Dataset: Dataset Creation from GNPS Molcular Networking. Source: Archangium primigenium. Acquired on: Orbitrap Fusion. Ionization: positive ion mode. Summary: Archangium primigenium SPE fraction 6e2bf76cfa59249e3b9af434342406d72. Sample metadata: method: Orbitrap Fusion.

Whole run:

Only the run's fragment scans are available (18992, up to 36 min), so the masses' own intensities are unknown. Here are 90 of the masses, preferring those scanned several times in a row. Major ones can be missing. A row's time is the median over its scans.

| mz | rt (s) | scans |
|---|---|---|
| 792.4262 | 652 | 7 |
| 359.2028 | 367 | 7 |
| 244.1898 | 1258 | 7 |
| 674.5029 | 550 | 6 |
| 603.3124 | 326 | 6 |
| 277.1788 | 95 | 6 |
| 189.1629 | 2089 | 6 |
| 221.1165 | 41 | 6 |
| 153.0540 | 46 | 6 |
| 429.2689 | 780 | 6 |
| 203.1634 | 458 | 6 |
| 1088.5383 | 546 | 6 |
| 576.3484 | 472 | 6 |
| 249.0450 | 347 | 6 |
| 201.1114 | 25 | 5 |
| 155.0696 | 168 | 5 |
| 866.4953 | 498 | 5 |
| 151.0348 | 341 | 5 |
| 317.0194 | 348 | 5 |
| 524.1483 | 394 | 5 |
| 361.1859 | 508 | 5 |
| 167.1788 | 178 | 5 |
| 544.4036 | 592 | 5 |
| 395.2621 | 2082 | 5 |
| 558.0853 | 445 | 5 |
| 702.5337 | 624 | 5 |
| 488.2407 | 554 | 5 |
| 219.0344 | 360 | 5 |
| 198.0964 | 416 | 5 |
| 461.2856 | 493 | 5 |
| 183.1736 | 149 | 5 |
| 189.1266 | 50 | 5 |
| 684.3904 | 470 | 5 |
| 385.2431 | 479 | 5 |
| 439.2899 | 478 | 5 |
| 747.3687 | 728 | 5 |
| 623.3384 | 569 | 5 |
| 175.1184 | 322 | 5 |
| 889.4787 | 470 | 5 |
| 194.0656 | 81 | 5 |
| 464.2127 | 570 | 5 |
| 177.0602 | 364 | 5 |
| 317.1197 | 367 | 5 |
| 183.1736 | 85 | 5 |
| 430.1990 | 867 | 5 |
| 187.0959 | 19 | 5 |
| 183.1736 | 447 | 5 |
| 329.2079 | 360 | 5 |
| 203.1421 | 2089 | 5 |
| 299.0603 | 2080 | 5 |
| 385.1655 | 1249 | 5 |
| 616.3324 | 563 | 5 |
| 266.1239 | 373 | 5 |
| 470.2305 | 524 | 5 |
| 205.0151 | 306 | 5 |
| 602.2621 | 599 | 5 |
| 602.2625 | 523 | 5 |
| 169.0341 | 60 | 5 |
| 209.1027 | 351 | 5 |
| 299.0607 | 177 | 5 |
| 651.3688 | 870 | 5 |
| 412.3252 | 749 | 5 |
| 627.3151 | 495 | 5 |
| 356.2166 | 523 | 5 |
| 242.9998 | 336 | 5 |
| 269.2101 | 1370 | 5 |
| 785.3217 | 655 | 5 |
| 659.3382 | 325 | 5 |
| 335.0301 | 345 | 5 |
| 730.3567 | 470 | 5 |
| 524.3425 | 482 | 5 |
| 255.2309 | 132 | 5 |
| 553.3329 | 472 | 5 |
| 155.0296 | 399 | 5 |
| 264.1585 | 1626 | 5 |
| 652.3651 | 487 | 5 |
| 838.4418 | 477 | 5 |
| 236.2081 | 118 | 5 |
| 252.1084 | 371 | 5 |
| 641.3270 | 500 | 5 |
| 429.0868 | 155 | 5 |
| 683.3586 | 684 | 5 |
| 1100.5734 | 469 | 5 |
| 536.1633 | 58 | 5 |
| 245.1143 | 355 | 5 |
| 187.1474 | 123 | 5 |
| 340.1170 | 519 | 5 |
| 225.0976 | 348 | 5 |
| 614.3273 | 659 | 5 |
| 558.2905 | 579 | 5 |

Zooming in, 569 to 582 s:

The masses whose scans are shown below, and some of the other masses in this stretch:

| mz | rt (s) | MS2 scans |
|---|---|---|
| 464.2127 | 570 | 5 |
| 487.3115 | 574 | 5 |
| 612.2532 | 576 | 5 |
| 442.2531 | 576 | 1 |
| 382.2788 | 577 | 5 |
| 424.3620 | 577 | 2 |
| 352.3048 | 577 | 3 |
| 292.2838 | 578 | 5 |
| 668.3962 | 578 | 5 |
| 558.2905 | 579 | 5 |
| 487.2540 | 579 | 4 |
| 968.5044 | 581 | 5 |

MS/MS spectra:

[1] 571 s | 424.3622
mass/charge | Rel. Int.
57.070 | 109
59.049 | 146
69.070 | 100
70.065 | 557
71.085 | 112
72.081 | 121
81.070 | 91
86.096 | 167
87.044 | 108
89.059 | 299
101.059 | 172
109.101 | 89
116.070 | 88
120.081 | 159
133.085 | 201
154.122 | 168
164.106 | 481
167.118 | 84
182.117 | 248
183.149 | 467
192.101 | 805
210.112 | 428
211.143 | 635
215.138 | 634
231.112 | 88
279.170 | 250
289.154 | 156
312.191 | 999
Fragments with one fitting formula: 164.106 C10H14NO+, 154.122 C9H16NO+, 133.085 C6H13O3+, 120.081 C8H10N+, 116.070 C5H10NO2+, 109.101 C8H13+, 101.059 C5H9O2+, 89.059 C4H9O2+, 87.044 C4H7O2+, 86.096 C5H12N+, 81.070 C6H9+, 72.081 C4H10N+, 71.085 C5H11+, 70.065 C4H8N+, 69.070 C5H9+, 59.049 C3H7O+, 57.070 C4H9+. Possible markers: 133.085 (polyethylene glycol unit), 120.081 (phenylalanine immonium), 89.059 (polyethylene glycol unit).

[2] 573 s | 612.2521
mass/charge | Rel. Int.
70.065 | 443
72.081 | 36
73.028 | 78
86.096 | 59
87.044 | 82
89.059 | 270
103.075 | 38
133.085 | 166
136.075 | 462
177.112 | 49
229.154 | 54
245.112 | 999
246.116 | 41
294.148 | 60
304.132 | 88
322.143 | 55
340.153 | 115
Fragments with one fitting formula: 136.075 C8H10NO+, 133.085 C6H13O3+, 89.059 C4H9O2+, 87.044 C4H7O2+, 86.096 C5H12N+, 73.028 C3H5O2+, 70.065 C4H8N+. Possible markers: 136.075 (tyrosine immonium), 133.085 (polyethylene glycol unit), 89.059 (polyethylene glycol unit).

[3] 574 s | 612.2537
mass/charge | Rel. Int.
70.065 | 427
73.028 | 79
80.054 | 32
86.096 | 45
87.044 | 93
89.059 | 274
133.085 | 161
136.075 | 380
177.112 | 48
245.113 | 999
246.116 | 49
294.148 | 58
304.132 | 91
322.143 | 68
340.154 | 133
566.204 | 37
Fragments with one fitting formula: 136.075 C8H10NO+, 133.085 C6H13O3+, 89.059 C4H9O2+, 87.044 C4H7O2+, 73.028 C3H5O2+, 70.065 C4H8N+. Possible markers: 136.075 (tyrosine immonium), 133.085 (polyethylene glycol unit), 89.059 (polyethylene glycol unit).

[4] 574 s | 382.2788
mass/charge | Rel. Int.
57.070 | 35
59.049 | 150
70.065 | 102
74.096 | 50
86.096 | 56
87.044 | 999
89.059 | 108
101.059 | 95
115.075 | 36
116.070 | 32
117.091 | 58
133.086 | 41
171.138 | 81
C18H40NO7+; most likely C18H36O7 as [M+NH4]+. No structure assigned.
Peaks:
171.138: C10H19O2+
133.086: C6H13O3+
117.091: C6H13O2+
101.059: C5H9O2+
89.059: C4H9O2+
87.044: C4H7O2+
59.049: C3H7O+

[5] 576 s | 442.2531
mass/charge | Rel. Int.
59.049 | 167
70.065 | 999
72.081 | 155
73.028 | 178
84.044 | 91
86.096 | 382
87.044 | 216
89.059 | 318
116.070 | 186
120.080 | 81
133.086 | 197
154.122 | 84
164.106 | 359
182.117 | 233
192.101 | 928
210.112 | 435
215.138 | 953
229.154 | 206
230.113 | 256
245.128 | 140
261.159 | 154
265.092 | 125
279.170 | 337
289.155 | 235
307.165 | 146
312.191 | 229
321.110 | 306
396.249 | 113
Ion formula probably C21H36N3O7+.
Peaks:
396.249: C20H34N3O5+
312.191: C15H26N3O4+
307.165: C16H23N2O4+
279.170: C15H23N2O3+
261.159: C15H21N2O2+
230.113: C9H16N3O4+
229.154: C11H21N2O3+
215.138: C10H19N2O3+
210.112: C11H16NO3+
192.101: C11H14NO2+
182.117: C10H16NO2+
164.106: C10H14NO+
154.122: C9H16NO+
133.086: C6H13O3+
120.080: C8H10N+
116.070: C5H10NO2+
89.059: C4H9O2+
87.044: C4H7O2+
86.096: C5H12N+
84.044: C4H6NO+
73.028: C3H5O2+
72.081: C4H10N+
70.065: C4H8N+
59.049: C3H7O+

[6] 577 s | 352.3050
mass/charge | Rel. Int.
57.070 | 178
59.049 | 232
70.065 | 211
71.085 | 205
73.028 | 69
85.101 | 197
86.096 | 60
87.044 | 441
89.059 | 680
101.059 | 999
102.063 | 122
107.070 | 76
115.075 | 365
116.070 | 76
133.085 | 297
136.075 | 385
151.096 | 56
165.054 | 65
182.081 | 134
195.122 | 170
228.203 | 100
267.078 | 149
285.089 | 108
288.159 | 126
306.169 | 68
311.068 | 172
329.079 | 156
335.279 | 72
The ion is C18H42NO5+. Likely class: Organooxygen compounds.
Peaks:
335.279: C18H39O5+
195.122: C8H19O5+
151.096: C6H15O4+
115.075: C6H11O2+
107.070: C4H11O3+
101.059: C5H9O2+
87.044: C4H7O2+
85.101: C6H13+
73.028: C3H5O2+
71.085: C5H11+
59.049: C3H7O+
57.070: C4H9+

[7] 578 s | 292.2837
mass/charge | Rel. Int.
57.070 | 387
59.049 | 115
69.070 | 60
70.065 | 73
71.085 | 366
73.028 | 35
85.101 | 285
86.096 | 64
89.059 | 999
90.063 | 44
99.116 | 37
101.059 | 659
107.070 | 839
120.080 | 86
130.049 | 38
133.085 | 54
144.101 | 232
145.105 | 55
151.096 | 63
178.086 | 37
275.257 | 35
The ion is C16H38NO3+. Likely class: Organooxygen compounds.
Peaks:
107.070: C4H11O3+
101.059: C5H9O2+
85.101: C6H13+
71.085: C5H11+
69.070: C5H9+
59.049: C3H7O+
57.070: C4H9+

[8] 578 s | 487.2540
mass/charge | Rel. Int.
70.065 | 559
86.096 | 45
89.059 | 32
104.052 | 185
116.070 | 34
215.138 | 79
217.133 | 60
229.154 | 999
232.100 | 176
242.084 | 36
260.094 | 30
The ion is C25H35N4O6+.
Peaks:
232.100: C16H12N2+•
229.154: C11H21N2O3+
217.133: C13H17N2O+
215.138: C10H19N2O3+
86.096: C5H12N+
70.065: C4H8N+

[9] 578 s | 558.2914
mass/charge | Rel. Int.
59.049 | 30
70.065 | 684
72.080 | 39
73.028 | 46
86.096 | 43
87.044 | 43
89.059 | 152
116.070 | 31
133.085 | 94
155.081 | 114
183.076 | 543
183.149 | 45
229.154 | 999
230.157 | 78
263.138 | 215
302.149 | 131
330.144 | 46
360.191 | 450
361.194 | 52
C28H40N5O7+; most likely C28H39N5O7 as [M+H]+. No structure assigned.
Peaks:
360.191: C19H26N3O4+
330.144: C17H20N3O4+
302.149: C16H20N3O3+
263.138: C14H19N2O3+
229.154: C11H21N2O3+
183.149: C10H19N2O+
183.076: C8H11N2O3+
155.081: C7H11N2O2+
87.044: C4H7O2+
86.096: C5H12N+
73.028: C3H5O2+
70.065: C4H8N+

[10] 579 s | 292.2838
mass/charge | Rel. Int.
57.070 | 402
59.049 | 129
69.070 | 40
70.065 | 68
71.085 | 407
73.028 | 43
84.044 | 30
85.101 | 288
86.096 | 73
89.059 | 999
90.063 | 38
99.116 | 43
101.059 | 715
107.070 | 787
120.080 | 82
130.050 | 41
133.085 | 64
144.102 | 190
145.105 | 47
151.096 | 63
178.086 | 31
The ion is C16H38NO3+. Likely class: Organooxygen compounds.
Peaks:
107.070: C4H11O3+
101.059: C5H9O2+
99.116: C7H15+
85.101: C6H13+
73.028: C3H5O2+
71.085: C5H11+
59.049: C3H7O+
57.070: C4H9+

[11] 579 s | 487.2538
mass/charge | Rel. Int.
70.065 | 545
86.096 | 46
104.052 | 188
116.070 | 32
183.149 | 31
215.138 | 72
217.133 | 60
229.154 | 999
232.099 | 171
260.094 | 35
The ion is C25H35N4O6+.
Peaks:
232.099: C16H12N2+•
229.154: C11H21N2O3+
217.133: C13H17N2O+
215.138: C10H19N2O3+
86.096: C5H12N+
70.065: C4H8N+

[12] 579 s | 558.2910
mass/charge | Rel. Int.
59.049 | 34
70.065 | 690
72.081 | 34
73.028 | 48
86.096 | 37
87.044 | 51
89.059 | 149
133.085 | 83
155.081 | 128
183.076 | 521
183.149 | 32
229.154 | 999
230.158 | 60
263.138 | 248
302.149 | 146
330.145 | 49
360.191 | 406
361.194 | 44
C28H40N5O7+; most likely C28H39N5O7 as [M+H]+. No structure assigned.
Peaks:
360.191: C19H26N3O4+
302.149: C16H20N3O3+
263.138: C14H19N2O3+
229.154: C11H21N2O3+
183.076: C8H11N2O3+
155.081: C7H11N2O2+
87.044: C4H7O2+
73.028: C3H5O2+
70.065: C4H8N+

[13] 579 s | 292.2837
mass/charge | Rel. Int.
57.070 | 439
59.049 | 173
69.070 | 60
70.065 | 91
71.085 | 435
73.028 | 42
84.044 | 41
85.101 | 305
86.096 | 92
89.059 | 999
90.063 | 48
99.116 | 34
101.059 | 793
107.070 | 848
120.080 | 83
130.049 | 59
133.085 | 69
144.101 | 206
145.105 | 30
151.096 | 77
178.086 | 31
The ion is C16H38NO3+. Likely class: Organooxygen compounds.
Peaks:
107.070: C4H11O3+
101.059: C5H9O2+
85.101: C6H13+
73.028: C3H5O2+
71.085: C5H11+
69.070: C5H9+
59.049: C3H7O+
57.070: C4H9+

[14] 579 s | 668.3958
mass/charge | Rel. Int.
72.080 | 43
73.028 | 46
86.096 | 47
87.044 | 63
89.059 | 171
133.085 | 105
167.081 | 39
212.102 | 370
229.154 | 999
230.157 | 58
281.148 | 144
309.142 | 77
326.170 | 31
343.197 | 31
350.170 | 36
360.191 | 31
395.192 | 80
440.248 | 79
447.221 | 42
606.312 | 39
Ion formula probably C31H54N7O9+.
Peaks:
447.221: C22H31N4O6+
440.248: C20H34N5O6+
395.192: C18H27N4O6+
309.142: C15H21N2O5+
281.148: C14H21N2O4+
229.154: C11H21N2O3+
212.102: C9H14N3O3+
87.044: C4H7O2+
86.096: C5H12N+
73.028: C3H5O2+
72.080: C4H10N+

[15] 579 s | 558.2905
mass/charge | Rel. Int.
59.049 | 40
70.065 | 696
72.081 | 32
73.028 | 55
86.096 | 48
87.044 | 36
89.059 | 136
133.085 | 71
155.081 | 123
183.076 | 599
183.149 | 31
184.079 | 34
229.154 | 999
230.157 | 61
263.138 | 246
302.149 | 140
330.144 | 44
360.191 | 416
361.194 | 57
C28H40N5O7+; most likely C28H39N5O7 as [M+H]+. No structure assigned.
Peaks:
360.191: C19H26N3O4+
330.144: C17H20N3O4+
302.149: C16H20N3O3+
263.138: C14H19N2O3+
229.154: C11H21N2O3+
183.076: C8H11N2O3+
155.081: C7H11N2O2+
86.096: C5H12N+
73.028: C3H5O2+
70.065: C4H8N+
59.049: C3H7O+

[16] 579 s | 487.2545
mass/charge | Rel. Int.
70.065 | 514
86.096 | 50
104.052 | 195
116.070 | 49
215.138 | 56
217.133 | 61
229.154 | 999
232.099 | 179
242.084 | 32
The ion is C25H35N4O6+.
Peaks:
232.099: C16H12N2+•
229.154: C11H21N2O3+
217.133: C13H17N2O+
215.138: C10H19N2O3+
116.070: C5H10NO2+
86.096: C5H12N+
70.065: C4H8N+

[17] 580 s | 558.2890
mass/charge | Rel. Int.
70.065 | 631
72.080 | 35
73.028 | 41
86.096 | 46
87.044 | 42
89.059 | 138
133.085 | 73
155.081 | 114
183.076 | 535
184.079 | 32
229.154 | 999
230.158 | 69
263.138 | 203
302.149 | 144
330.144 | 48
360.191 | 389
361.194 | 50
C28H40N5O7+; most likely C28H39N5O7 as [M+H]+. No structure assigned.
Peaks:
360.191: C19H26N3O4+
330.144: C17H20N3O4+
302.149: C16H20N3O3+
263.138: C14H19N2O3+
229.154: C11H21N2O3+
183.076: C8H11N2O3+
155.081: C7H11N2O2+
87.044: C4H7O2+
86.096: C5H12N+
73.028: C3H5O2+
70.065: C4H8N+

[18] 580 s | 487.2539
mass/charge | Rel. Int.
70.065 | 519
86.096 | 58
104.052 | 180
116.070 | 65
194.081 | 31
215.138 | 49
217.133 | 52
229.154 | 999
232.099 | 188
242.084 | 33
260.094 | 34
The ion is C25H35N4O6+.
Peaks:
232.099: C16H12N2+•
229.154: C11H21N2O3+
217.133: C13H17N2O+
215.138: C10H19N2O3+
116.070: C5H10NO2+
86.096: C5H12N+
70.065: C4H8N+

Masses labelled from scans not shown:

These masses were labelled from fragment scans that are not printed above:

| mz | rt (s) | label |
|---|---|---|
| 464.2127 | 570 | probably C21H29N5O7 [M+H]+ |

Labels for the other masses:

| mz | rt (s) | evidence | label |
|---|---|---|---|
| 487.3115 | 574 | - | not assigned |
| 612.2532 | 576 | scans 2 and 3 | not assigned |
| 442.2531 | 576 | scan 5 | tentatively C21H36N3O7+ |
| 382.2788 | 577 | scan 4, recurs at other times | probably C18H36O7 [M+NH4]+ (perhaps background, or a peak's tail) |
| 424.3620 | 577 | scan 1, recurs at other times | not assigned (perhaps background, or a peak's tail) |
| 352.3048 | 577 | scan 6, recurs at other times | C18H42NO5+ (perhaps background, or a peak's tail) |
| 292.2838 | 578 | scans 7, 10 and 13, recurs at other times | C16H38NO3+ (perhaps background, or a peak's tail) |
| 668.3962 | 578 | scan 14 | tentatively C31H54N7O9+ |
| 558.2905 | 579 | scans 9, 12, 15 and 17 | probably C28H39N5O7 [M+H]+ |
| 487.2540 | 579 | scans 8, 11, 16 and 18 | C25H35N4O6+ |
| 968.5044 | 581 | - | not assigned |